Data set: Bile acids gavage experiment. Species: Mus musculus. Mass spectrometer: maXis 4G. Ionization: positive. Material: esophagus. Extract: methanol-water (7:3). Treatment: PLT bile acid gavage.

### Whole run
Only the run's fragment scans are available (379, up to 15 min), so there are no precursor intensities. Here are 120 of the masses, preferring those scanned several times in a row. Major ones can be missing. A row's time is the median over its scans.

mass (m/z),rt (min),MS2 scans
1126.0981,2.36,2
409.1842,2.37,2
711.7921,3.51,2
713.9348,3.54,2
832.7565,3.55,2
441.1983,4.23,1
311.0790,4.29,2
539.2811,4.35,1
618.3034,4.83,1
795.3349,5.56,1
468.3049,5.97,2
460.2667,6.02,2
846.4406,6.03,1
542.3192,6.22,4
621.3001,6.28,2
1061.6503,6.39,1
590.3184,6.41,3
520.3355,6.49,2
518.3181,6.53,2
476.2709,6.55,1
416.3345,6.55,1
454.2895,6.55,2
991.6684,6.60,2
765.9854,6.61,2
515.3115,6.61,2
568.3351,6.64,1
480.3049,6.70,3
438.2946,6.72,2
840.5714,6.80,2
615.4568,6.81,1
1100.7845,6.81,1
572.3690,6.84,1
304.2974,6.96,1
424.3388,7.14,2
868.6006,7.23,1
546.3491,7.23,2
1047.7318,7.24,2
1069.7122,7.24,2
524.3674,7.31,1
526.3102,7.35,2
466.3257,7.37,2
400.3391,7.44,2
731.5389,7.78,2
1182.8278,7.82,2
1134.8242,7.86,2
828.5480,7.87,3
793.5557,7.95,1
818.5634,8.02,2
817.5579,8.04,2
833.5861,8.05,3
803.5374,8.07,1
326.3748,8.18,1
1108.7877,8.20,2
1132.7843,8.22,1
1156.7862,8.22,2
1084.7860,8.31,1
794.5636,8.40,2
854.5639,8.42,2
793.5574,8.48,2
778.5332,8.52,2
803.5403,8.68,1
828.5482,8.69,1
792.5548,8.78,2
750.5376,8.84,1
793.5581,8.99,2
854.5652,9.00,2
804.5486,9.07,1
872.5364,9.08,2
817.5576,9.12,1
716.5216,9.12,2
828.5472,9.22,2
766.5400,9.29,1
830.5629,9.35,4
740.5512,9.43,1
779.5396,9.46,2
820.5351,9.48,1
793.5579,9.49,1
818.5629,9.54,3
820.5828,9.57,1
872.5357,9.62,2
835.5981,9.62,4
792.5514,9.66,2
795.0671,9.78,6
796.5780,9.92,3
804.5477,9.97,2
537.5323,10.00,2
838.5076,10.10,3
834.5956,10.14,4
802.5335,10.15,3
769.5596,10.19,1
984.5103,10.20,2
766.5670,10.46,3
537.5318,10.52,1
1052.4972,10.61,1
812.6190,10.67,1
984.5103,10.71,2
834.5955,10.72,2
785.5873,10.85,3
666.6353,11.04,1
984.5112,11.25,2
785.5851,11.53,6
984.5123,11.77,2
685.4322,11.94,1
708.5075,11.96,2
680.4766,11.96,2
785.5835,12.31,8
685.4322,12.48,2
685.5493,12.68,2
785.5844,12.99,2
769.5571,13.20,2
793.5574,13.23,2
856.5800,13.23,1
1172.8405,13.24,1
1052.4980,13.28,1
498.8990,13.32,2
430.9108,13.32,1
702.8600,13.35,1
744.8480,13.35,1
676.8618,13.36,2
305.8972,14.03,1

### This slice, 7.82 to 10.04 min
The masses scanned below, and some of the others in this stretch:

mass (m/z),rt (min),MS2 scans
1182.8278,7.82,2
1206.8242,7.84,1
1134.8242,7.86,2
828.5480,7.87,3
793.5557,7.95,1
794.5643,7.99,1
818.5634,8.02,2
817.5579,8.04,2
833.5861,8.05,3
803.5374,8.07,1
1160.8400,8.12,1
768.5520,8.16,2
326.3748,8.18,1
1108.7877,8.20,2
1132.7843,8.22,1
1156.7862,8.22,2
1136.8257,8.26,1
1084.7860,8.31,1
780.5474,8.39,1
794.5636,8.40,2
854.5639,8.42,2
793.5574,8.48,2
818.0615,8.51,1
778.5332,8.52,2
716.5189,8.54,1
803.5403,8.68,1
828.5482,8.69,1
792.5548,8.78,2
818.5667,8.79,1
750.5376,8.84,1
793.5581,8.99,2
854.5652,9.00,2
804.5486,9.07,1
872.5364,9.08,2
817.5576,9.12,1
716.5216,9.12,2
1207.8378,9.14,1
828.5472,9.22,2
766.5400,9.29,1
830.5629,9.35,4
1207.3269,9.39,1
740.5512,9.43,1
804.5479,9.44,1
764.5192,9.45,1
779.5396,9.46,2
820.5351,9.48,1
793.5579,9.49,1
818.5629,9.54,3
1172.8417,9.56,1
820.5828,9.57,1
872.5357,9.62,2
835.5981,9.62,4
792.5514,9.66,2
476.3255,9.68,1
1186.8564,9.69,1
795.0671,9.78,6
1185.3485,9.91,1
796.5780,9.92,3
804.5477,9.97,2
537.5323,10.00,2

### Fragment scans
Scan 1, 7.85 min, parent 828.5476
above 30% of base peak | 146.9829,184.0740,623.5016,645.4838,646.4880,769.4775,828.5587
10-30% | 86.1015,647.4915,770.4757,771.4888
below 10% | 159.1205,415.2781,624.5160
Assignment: The ion is C46H80NNaO8P+.
Peaks: 146.9829 C2H5NaO4P+; 769.4775 C43H71NaO8P+ (C3H9N lost); 770.4757 C42H70NNaO8P+ (C4H10 lost); 771.4888 C43H73NaO8P+ (C3H7N lost); 828.5587 C46H80NNaO8P+ (precursor)

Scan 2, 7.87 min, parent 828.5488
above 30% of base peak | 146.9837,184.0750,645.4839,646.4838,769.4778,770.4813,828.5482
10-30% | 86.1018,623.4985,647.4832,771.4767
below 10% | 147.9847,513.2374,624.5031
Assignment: The ion is C46H80NNaO8P+.
Peaks: 146.9837 C4H4O4P+; 513.2374 C27H39NaO6P+; 769.4778 C43H71NaO8P+ (C3H9N lost); 770.4813 C43H72NaO8P+•; 771.4767 C42H71NNaO8P+•; 828.5482 C46H80NNaO8P+ (precursor)

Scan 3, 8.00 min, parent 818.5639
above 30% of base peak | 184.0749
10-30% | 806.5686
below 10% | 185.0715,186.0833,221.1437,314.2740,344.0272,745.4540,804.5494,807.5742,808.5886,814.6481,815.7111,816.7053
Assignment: Ion formula probably C47H81NO8P+.
Peaks: 804.5494 C46H79NO8P+ (CH2 lost)

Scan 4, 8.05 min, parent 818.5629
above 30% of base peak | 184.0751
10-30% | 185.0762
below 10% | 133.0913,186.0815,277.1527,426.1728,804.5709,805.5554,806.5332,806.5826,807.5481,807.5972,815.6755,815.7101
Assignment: Ion formula probably C47H81NO8P+.

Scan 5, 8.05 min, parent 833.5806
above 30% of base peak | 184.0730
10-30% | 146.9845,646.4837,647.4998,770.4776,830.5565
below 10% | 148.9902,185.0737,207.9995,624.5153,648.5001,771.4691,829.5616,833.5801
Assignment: A weak lead: PC 40:7, C48H82NO8P, [M+H]+. What was isolated is the M+1 isotope of that ion.

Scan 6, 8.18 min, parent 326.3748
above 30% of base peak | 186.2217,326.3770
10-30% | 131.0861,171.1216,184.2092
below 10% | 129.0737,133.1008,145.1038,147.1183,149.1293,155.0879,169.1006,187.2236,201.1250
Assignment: Tentatively Didecyl-dimethylammonium, CCCCCCCCCC[N+](C)(C)CCCCCCCCCC or a related isomer (C22H48N, [M]+).
Peaks: 186.2217 C12H28N+; 326.3770 C22H48N+ (precursor)
Candidates for C22H48N [M]+, with the chance of each: Didecyl-dimethylammonium, CCCCCCCCCC[N+](C)(C)CCCCCCCCCC (0.34); not listed (0.66)

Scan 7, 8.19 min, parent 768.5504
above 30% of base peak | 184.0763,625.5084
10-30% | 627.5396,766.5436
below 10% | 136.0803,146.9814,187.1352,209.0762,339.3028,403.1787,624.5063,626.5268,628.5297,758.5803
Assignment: C43H79NO8P+; most likely C43H78NO8P as [M+H]+. No structure assigned.
Peaks: 339.3028 C25H39+; 626.5268 C37H73NO4P+; 627.5396 C41H71O4+; 628.5297 C40H70NO4+

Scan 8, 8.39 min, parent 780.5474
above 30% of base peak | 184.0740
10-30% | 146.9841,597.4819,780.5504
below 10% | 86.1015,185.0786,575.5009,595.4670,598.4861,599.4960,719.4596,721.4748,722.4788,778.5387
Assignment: Ion formula probably C42H80NNaO8P+. Class: Glycerophospholipids.
Peaks: 146.9841 C4H4O4P+; 721.4748 C39H71NaO8P+ (C3H9N lost); 780.5504 C42H80NNaO8P+ (precursor)

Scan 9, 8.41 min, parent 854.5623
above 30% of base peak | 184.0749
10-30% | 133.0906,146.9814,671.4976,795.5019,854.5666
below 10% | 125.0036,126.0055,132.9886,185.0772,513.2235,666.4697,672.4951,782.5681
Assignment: Ion formula probably C48H82NNaO8P+. This ion alone may not settle the call.
Peaks: 146.9814 C2H5NaO4P+; 854.5666 C48H82NNaO8P+ (precursor)

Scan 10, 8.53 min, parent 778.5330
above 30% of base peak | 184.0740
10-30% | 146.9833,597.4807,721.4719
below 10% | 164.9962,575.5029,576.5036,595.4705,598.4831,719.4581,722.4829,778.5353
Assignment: C44H77NO8P+; most likely C44H76NO8P as [M+H]+. No structure assigned.
Peaks: 146.9833 C4H4O4P+; 575.5029 C37H67O4+; 721.4719 C40H68NO8P+•; 778.5353 C44H77NO8P+ (precursor)

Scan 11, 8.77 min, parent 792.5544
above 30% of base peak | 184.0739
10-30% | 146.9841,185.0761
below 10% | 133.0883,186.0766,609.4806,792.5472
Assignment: Ion formula probably C45H79NO8P+.
Peaks: 146.9841 C4H4O4P+; 792.5472 C45H79NO8P+ (precursor)

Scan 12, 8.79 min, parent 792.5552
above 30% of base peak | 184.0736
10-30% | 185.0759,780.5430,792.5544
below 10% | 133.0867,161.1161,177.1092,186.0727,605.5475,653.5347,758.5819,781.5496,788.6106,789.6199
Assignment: Ion formula probably C45H79NO8P+.

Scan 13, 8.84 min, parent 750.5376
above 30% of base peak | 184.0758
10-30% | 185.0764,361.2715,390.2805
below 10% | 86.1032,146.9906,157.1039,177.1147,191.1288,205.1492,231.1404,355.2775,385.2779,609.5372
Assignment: Ion formula probably C43H77NO7P+. Class: Glycerophospholipids.
Peaks: 191.1288 C9H19O4+; 361.2715 C23H37O3+; 609.5372 C38H74O3P+

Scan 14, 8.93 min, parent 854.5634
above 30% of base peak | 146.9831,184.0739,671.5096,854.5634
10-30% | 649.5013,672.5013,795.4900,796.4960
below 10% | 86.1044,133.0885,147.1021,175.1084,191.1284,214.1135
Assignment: A weak lead: PC 42:10, C50H80NO8P, [M+H]+.
Peaks: 147.1021 C7H15O3+; 191.1284 C9H19O4+; 796.4960 C46H71NO8P+ (C4H10 lost); 854.5634 C50H81NO8P+ (precursor)

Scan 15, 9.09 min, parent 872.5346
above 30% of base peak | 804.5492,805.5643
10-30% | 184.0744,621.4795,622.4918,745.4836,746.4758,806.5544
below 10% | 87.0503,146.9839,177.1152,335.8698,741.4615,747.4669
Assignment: Ion formula probably C47H80NNaO10P+. This ion alone may not settle the call.
Peaks: 146.9839 C4H4O4P+

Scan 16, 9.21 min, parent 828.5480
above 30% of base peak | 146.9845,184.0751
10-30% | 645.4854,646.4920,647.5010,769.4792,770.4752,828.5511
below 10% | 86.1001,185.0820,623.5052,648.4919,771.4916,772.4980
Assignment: Ion formula probably C46H80NNaO8P+.
Peaks: 146.9845 C4H4O4P+; 185.0820 C9H13O4+; 769.4792 C43H71NaO8P+ (C3H9N lost); 770.4752 C42H70NNaO8P+ (C4H10 lost); 771.4916 C43H73NaO8P+ (C3H7N lost); 828.5511 C46H80NNaO8P+ (precursor)

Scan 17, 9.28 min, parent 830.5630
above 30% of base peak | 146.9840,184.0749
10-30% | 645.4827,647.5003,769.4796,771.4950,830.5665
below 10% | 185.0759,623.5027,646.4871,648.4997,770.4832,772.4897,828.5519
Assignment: The ion is C46H82NNaO8P+. Class: Glycerophospholipids.
Peaks: 146.9840 C4H4O4P+; 771.4950 C43H73NaO8P+ (C3H9N lost); 772.4897 C42H72NNaO8P+ (C4H10 lost); 830.5665 C46H82NNaO8P+ (precursor)

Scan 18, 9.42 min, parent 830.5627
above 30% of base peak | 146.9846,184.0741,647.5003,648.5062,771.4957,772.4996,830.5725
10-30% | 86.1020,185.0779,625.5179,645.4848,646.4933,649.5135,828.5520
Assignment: Lipid PC 38:5 (C46H82NO8P, [M+Na]+); chains and positions are not fixed.
Peaks: 146.9846 C4H4O4P+; 771.4957 C43H73NaO8P+ (C3H9N lost); 830.5725 C46H82NNaO8P+ (precursor)

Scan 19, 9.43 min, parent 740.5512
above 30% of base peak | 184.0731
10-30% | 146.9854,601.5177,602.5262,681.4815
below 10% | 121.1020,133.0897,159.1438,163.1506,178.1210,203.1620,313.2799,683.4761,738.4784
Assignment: Likely the lipid PC O-34:4 (C42H78NO7P, [M+H]+).
Peaks: 121.1020 C9H13+; 146.9854 C4H4O4P+; 601.5177 C39H69O4+; 602.5262 C35H73NO4P+; 681.4815 C39H70O7P+ (C3H9N lost)

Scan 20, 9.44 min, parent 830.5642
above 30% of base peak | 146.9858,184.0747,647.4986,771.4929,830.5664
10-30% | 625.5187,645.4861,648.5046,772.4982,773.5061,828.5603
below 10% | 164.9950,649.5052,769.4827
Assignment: The ion is C46H82NNaO8P+. Class: Glycerophospholipids.
Peaks: 771.4929 C43H73NaO8P+ (C3H9N lost); 773.5061 C43H75NaO8P+ (C3H7N lost)

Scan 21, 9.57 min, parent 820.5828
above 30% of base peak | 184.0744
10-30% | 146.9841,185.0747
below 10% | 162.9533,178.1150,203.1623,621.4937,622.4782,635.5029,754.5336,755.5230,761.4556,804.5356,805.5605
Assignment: Ion formula probably C47H83NO8P+.
Peaks: 146.9841 C4H4O4P+; 622.4782 C33H69NO7P+; 754.5336 C42H77NO8P+ (C5H6 lost)

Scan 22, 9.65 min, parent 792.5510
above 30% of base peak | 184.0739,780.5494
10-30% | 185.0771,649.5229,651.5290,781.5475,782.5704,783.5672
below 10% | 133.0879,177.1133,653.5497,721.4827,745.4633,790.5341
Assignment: Ion formula probably C45H79NO8P+.
Peaks: 649.5229 C43H69O4+; 653.5497 C43H73O4+; 721.4827 C41H70O8P+ (C4H9N lost)

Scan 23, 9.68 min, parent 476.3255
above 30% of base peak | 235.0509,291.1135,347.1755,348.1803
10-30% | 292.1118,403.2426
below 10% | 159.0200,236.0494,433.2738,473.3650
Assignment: Tentatively bis(2,4-ditert-butylphenyl) hydrogen phosphite, CC(C)(C)c1ccc(OP(O)Oc2ccc(C(C)(C)C)cc2C(C)(C)C)c(C(C)(C)C)c1 (C28H43O3P, [M+NH4]+).
Peaks: 159.0200 C6H8O3P+; 235.0509 C12H12O3P+; 291.1135 C16H20O3P+; 292.1118 C15H19NO3P+; 347.1755 C20H28O3P+; 403.2426 C24H36O3P+ (C4H11N lost)
Candidates for C28H43O3P [M+NH4]+, with the chance of each: bis(2,4-ditert-butylphenyl) hydrogen phosphite, CC(C)(C)c1ccc(OP(O)Oc2ccc(C(C)(C)C)cc2C(C)(C)C)c(C(C)(C)C)c1 (0.57); not listed (0.43)

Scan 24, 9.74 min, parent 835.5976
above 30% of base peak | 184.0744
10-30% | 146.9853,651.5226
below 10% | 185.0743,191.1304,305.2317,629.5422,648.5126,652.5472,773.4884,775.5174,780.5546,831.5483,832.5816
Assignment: Likely the lipid PC 40:6 (C48H84NO8P, [M+H]+). What was isolated is the M+1 isotope of that ion.

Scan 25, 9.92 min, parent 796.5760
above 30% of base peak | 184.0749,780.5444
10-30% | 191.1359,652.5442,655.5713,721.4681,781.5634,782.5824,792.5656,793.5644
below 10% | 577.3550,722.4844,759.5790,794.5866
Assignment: C45H83NO8P+; most likely C45H82NO8P as [M+H]+. No structure assigned.
Peaks: 652.5442 C39H75NO4P+; 655.5713 C43H75O4+; 781.5634 C44H80NO8P+•

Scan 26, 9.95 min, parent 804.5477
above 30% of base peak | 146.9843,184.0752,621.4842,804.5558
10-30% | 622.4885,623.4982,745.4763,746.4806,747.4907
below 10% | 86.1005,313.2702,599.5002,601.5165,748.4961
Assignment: The ion is C44H80NNaO8P+.
Peaks: 146.9843 C4H4O4P+; 745.4763 C41H71NaO8P+ (C3H9N lost); 747.4907 C41H73NaO8P+ (C3H7N lost); 804.5558 C44H80NNaO8P+ (precursor)

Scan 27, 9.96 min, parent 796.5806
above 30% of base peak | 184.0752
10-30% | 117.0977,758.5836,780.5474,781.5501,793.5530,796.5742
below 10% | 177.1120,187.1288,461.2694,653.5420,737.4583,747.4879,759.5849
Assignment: Ion formula probably C45H83NO8P+.
Peaks: 461.2694 C23H42O7P+

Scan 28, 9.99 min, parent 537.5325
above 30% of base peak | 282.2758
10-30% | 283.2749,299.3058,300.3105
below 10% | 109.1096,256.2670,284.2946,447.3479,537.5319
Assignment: Ion formula probably C34H69N2O2+. A better scan would help confirm this. Much of the strong signal is not assigned to this ion.

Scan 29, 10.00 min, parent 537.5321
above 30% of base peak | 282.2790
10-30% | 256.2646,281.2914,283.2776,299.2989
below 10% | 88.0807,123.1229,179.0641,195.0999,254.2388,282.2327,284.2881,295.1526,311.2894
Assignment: Ion formula probably C34H69N2O2+. A better scan would help confirm this.
Peaks: 256.2646 C16H34NO+; 282.2790 C18H36NO+
Candidates for C34H68N2O2 [M+H]+, with the chance of each: N-[2-(hexadecanoylamino)ethyl]hexadecanamide, CCCCCCCCCCCCCCCC(=O)NCCNC(=O)CCCCCCCCCCCCCCC (0.25); not listed (0.75)

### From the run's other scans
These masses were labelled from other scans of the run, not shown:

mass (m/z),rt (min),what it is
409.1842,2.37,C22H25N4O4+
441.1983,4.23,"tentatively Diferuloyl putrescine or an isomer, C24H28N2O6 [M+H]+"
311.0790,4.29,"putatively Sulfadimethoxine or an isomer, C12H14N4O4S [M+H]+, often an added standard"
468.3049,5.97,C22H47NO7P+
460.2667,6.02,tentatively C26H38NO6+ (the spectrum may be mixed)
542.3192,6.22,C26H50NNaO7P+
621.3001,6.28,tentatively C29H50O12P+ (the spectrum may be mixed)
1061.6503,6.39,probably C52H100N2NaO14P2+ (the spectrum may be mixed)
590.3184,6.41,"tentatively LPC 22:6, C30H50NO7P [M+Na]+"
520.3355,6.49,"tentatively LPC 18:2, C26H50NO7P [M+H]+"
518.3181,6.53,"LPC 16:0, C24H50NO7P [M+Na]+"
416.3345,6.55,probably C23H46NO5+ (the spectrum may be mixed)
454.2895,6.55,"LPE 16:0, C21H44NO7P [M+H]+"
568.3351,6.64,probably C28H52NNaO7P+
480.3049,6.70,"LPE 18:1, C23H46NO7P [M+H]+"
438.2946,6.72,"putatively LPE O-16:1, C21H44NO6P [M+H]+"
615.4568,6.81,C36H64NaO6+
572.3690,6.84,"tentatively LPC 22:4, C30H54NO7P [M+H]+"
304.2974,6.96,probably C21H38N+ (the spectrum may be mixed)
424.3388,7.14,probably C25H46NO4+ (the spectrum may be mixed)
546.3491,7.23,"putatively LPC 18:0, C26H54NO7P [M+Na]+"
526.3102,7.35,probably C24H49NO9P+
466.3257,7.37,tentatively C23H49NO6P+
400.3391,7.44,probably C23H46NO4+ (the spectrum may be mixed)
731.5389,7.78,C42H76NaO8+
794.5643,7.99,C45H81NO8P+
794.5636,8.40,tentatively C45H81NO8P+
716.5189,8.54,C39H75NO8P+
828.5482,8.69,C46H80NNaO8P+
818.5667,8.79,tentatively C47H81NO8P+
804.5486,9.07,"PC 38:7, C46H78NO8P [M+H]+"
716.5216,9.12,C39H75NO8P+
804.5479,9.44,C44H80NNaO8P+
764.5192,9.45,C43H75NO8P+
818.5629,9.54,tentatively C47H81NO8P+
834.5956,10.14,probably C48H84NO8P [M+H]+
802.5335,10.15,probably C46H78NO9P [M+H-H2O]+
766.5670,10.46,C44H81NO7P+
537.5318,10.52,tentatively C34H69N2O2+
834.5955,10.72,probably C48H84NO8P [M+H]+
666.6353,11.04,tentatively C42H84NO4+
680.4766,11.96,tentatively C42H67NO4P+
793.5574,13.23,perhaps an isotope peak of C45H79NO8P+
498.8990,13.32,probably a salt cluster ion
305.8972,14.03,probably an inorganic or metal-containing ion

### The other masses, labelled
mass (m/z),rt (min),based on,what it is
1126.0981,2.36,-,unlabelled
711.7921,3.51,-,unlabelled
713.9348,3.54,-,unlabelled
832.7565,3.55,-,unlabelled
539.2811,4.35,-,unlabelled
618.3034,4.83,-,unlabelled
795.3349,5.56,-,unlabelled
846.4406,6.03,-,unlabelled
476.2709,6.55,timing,probably [M+Na]+ of the molecule that gives 454.2895 (LPE 16:0)
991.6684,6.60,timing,probably [2M+H]+ of the molecule that gives 518.3181 (LPC 16:0)
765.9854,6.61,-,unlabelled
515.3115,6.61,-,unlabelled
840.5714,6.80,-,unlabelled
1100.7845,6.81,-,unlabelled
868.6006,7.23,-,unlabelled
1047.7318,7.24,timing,probably [2M+H]+ of the molecule that gives 546.3491 (putatively LPC 18:0)
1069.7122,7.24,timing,probably [2M+Na]+ of the molecule that gives 546.3491 (putatively LPC 18:0)
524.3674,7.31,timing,probably [M+H]+ of the molecule that gives 546.3491 (putatively LPC 18:0)
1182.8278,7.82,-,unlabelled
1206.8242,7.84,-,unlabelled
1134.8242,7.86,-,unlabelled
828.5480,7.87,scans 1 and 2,C46H80NNaO8P+
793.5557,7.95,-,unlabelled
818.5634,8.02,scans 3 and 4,tentatively C47H81NO8P+
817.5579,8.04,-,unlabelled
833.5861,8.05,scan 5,perhaps an isotope peak of C48H83NO8P+
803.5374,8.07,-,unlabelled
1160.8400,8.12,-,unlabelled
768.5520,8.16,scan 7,probably C43H78NO8P [M+H]+
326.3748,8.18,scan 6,"tentatively Didecyl-dimethylammonium or an isomer, C22H48N [M]+, usually a lab contaminant"
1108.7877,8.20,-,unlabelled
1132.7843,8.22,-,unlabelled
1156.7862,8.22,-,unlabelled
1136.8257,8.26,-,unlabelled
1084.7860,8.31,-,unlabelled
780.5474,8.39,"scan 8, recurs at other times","tentatively C42H80NNaO8P+ (perhaps background, or a peak's tail)"
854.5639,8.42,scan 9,tentatively C48H82NNaO8P+
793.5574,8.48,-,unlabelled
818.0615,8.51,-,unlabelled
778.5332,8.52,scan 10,probably C44H76NO8P [M+H]+
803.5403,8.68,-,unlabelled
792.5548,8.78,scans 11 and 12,tentatively C45H79NO8P+
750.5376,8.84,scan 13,tentatively C43H77NO7P+
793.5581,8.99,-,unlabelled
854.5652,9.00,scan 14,"tentatively PC 42:10, C50H80NO8P [M+H]+"
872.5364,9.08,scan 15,tentatively C47H80NNaO10P+
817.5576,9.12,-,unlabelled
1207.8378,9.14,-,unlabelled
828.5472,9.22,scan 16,tentatively C46H80NNaO8P+
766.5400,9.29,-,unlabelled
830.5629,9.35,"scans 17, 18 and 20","PC 38:5, C46H82NO8P [M+Na]+"
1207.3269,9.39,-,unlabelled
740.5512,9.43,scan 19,"likely PC O-34:4, C42H78NO7P [M+H]+"
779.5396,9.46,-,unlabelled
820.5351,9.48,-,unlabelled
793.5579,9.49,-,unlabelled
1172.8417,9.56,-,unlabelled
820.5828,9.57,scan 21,tentatively C47H83NO8P+
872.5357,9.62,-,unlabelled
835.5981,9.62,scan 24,perhaps an isotope peak of C48H85NO8P+
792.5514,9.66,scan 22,tentatively C45H79NO8P+
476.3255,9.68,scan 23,"tentatively bis(2,4-ditert-butylphenyl) hydrogen phosphite, C28H43O3P [M+NH4]+, usually a lab contaminant"
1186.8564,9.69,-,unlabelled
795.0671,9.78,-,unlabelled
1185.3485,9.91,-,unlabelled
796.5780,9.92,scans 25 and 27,probably C45H82NO8P [M+H]+
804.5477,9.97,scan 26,C44H80NNaO8P+
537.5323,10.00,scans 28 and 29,tentatively C34H69N2O2+ (the spectrum may be mixed)
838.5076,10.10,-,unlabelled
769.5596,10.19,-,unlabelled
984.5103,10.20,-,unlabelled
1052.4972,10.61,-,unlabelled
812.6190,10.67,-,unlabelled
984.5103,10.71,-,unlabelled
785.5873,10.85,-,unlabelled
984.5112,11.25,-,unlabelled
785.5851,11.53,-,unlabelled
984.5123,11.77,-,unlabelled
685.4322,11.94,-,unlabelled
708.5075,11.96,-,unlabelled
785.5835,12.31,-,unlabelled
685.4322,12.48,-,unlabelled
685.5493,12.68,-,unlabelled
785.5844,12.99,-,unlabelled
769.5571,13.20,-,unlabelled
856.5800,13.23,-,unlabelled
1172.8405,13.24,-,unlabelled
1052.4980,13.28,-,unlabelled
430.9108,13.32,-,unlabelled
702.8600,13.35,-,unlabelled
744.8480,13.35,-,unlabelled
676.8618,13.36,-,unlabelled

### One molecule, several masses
- At 6.53 min, 2 masses probably come from one molecule, LPC 16:0 (C24H50NO7P): 518.3181 [M+Na]+ and 991.6684 [2M+H]+.
- At 6.55 min, 2 masses probably come from one molecule, LPE 16:0 (C21H44NO7P): 454.2895 [M+H]+ and 476.2709 [M+Na]+.
- At 7.23 min, 4 masses probably come from one molecule, putatively LPC 18:0 (C26H54NO7P): 546.3491 [M+Na]+, 524.3674 [M+H]+, 1047.7318 [2M+H]+ and 1069.7122 [2M+Na]+.